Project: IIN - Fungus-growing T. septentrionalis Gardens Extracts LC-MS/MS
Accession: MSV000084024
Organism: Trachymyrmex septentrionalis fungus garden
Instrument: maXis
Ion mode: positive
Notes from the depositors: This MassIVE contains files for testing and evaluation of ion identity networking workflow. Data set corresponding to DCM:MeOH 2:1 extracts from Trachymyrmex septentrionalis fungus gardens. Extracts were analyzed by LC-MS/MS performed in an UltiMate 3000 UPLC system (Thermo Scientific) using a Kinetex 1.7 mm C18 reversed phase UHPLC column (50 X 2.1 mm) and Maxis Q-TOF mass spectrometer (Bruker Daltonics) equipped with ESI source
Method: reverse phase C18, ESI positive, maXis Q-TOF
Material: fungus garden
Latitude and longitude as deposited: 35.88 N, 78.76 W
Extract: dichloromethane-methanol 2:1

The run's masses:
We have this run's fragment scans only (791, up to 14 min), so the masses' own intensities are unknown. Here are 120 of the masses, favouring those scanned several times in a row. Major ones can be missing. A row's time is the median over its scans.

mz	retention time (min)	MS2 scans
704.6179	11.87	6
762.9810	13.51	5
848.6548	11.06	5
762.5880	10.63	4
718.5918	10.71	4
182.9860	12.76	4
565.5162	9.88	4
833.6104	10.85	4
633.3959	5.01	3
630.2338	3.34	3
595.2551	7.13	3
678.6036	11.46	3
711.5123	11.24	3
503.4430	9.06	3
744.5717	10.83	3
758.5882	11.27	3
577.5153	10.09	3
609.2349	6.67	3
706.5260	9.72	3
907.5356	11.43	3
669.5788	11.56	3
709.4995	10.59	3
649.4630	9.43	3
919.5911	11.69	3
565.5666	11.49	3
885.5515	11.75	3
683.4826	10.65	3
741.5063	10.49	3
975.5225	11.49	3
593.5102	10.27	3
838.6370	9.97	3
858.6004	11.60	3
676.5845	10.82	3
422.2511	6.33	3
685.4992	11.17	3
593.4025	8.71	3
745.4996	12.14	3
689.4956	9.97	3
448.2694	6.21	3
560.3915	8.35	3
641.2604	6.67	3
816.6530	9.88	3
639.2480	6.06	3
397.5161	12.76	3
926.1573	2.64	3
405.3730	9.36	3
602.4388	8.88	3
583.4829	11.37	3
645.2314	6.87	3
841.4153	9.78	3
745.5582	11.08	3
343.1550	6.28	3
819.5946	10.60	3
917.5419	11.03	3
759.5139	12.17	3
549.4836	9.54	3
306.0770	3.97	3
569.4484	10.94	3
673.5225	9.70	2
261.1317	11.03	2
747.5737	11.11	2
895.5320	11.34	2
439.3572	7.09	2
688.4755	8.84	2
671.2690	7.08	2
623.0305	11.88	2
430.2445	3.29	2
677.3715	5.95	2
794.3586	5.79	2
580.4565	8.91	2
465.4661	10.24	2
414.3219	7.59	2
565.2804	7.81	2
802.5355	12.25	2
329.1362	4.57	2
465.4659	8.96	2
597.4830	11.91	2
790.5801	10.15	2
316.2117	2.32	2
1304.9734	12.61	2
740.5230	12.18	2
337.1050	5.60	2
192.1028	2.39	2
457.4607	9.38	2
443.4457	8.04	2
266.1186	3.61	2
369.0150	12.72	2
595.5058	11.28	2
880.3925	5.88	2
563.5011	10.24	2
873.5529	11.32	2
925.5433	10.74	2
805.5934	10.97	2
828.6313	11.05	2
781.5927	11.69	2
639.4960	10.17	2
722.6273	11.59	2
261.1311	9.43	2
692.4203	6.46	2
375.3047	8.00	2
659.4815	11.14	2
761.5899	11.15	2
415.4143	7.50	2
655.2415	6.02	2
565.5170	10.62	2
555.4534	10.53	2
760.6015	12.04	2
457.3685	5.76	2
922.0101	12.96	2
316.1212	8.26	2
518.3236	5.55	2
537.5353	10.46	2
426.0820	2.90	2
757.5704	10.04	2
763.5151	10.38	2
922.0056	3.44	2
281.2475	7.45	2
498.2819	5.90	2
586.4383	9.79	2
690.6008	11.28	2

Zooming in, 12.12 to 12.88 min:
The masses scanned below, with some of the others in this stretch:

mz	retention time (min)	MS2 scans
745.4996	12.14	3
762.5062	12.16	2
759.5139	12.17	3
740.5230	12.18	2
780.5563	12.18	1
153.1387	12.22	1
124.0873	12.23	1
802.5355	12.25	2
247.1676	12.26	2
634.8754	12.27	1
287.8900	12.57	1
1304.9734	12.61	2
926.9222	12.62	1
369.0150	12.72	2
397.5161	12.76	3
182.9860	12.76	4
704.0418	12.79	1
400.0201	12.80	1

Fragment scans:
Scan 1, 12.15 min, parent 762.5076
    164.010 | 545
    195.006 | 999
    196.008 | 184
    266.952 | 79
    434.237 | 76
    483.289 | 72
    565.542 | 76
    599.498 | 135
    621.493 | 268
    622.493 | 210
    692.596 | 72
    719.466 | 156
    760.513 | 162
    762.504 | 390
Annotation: Probably PE 36:4, C41H74NO8P, as [M+Na]+. This ion alone may not settle the call. (p = 0.73).
Peak assignments: 719.466 = C39H69NaO8P+; 762.504 = precursor

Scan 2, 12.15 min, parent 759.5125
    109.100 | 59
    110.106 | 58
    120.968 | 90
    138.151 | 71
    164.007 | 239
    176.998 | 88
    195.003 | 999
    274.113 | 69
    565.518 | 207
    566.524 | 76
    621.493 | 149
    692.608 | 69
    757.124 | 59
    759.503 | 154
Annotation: Ion formula probably C39H77NaO10P+.
Peak assignments: 120.968 = C2H2O4P+; 195.003 = C3H9NaO6P+

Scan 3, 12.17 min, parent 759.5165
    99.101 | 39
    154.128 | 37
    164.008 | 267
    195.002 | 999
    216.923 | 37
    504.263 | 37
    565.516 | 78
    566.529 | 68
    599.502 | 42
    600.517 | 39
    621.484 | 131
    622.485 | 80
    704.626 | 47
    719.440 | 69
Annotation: Ion formula probably C39H77NaO10P+.
Peak assignments: 195.002 = C3H9NaO6P+; 621.484 = C34H70O7P+

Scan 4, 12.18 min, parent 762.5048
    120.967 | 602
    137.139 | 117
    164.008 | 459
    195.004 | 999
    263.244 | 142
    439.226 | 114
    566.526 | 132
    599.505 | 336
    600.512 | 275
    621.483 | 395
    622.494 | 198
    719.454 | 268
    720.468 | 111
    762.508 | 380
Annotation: Probably PE 36:4, C41H74NO8P, as [M+Na]+. This ion alone may not settle the call. (p = 0.75).
Peak assignments: 120.967 = C2H2O4P+; 164.008 = C2H8NNaO4P+; 439.226 = C23H36O6P+; 621.483 = C39H66NaO4+; 762.508 = precursor

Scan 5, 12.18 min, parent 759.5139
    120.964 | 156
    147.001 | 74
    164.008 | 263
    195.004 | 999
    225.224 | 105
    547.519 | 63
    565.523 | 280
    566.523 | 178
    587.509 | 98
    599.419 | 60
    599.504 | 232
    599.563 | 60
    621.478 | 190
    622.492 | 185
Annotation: C39H77NaO10P+; most likely C39H77O10P as [M+Na]+. No structure assigned. (p = 0.75).
Peak assignments: 565.523 = C36H69O4+; 599.563 = C37H75O5+

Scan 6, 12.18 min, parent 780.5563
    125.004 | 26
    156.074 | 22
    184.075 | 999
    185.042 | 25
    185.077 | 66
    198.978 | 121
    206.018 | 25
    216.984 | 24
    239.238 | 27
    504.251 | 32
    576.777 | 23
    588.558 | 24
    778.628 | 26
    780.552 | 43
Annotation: Probably PC 36:5, C44H78NO8P, as [M+H]+. (p = 0.82).
Peak assignments: 184.075 = C12H10NO+; 198.978 = C7H4O5P+; 780.552 = precursor

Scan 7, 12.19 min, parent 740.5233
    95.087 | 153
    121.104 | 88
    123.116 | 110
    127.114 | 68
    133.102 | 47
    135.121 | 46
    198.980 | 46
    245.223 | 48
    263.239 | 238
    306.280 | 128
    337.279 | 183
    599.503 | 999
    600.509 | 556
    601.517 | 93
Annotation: Comes out with scan 1, and the two masses fit one molecule, C41H74NO8P, as [M+Na]+ there and [M+H]+ here. phosphatidylethanolamine; PE 36:4; C41H74NO8P; [M+H]+. Sum composition; the individual chains are not resolved.
Peak assignments: 123.116 = C9H15+; 133.102 = C10H13+; 198.980 = C7H4O5P+; 263.239 = C18H31O+; 306.280 = C20H36NO+; 599.503 = C39H67O4+; 600.509 = C35H71NO4P+; 601.517 = C39H69O4+

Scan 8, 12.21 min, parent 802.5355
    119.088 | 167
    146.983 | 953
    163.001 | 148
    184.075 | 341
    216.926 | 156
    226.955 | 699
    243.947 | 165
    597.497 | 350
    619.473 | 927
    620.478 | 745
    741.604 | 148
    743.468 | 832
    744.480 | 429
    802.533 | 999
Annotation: Comes out with scan 6, and the two masses fit one molecule, C44H78NO8P, as [M+H]+ there and [M+Na]+ here. Probably PC 36:5, C44H78NO8P, as [M+Na]+.

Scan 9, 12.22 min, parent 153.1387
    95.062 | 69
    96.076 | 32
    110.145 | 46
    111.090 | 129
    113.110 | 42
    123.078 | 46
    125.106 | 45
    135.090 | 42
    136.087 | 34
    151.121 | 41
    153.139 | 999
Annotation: Ion formula C9H17N2+; adduct and structure open.

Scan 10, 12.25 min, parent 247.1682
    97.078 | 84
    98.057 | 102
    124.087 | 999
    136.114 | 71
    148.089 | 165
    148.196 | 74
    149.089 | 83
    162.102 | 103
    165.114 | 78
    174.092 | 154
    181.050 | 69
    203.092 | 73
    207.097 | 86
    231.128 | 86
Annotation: Ion formula probably C16H23O2+. (p = 0.60)

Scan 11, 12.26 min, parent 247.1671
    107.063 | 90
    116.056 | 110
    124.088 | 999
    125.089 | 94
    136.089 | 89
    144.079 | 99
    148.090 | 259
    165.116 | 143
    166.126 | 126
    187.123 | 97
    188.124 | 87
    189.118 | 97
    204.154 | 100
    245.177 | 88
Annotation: Ion formula C12H19N6+; adduct and structure open. A better scan would help confirm this. (p = 0.96).
Peak assignments: 124.088 = C6H10N3+

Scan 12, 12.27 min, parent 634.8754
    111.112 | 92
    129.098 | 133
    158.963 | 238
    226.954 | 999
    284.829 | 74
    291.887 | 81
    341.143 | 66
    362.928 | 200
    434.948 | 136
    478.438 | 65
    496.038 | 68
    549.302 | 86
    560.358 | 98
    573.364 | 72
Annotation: Reads as salt cluster ion. A better scan would help confirm this. (p = 0.78)

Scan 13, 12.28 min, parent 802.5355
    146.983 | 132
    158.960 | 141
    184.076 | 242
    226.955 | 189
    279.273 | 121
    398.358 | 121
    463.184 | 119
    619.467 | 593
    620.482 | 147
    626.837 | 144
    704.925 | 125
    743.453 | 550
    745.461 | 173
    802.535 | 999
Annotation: Appears at about the same time as scan 6, and the two masses fit one molecule, C44H78NO8P, as [M+H]+ there and [M+Na]+ here. That would make the ion C44H78NNaO8P+.

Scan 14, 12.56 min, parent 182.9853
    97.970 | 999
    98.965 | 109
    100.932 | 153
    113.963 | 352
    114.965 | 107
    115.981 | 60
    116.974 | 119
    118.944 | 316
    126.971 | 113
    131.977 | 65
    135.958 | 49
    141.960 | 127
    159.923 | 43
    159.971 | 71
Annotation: Reads as inorganic or metal-containing ion. (p = 0.80)

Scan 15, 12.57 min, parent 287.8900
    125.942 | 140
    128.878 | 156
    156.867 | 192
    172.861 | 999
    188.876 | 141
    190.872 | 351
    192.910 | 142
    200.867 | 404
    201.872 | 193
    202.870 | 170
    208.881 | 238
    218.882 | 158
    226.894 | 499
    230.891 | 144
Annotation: Ion formula probably C4H5Cl2KNO5S+. A better scan would help confirm this. Much of the strong signal is not assigned to this ion.

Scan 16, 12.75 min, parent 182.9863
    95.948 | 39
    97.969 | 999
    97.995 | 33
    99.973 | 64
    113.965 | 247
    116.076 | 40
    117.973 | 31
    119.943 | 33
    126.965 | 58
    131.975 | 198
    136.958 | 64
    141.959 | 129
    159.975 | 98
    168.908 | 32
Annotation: Reads as inorganic or metal-containing ion. (p = 0.80)

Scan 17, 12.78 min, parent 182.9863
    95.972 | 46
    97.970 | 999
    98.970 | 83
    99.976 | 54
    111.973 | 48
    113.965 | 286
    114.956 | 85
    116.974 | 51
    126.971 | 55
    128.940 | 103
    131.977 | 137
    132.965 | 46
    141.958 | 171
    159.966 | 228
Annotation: Reads as inorganic or metal-containing ion. (p = 0.80)

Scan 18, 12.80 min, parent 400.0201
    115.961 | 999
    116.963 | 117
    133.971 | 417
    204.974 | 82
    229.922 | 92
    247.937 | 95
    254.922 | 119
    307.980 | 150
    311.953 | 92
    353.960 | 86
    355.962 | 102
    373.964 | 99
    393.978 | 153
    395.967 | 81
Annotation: Reads as inorganic or metal-containing ion. A better scan would help confirm this. (p = 0.56)

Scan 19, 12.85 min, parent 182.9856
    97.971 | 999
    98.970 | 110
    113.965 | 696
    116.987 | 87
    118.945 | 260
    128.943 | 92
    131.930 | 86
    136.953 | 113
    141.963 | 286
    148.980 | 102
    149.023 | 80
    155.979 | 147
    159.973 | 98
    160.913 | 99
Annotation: Reads as inorganic or metal-containing ion. (p = 0.80)

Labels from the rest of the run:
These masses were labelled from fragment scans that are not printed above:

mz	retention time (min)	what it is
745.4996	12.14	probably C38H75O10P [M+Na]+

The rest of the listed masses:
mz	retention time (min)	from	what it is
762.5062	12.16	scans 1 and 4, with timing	probably [M+Na]+ of the molecule that gives 740.5230 (PE 36:4)
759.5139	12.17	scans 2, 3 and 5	probably C39H77O10P [M+Na]+
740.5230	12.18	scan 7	PE 36:4, C41H74NO8P [M+H]+
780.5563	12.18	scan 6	likely PC 36:5, C44H78NO8P [M+H]+
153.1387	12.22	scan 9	probably C9H17N2+
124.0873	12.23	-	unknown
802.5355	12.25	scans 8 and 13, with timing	probably [M+Na]+ of the molecule that gives 780.5563 (likely PC 36:5)
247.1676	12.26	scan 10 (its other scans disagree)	tentatively C16H23O2+
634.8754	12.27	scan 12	probably a salt cluster ion
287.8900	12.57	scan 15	tentatively C4H5Cl2KNO5S+ (the spectrum may be mixed)
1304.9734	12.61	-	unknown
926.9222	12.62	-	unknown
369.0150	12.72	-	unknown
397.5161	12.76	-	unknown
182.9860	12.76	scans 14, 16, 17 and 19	probably an inorganic or metal-containing ion
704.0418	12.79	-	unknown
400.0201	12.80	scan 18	probably an inorganic or metal-containing ion

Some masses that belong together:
- At 12.18 min, 2 masses probably come from one molecule, PE 36:4 (C41H74NO8P): 740.5230 [M+H]+ and 762.5062 [M+Na]+.
- At 12.18 min, 2 masses probably come from one molecule, likely PC 36:5 (C44H78NO8P): 780.5563 [M+H]+ and 802.5355 [M+Na]+.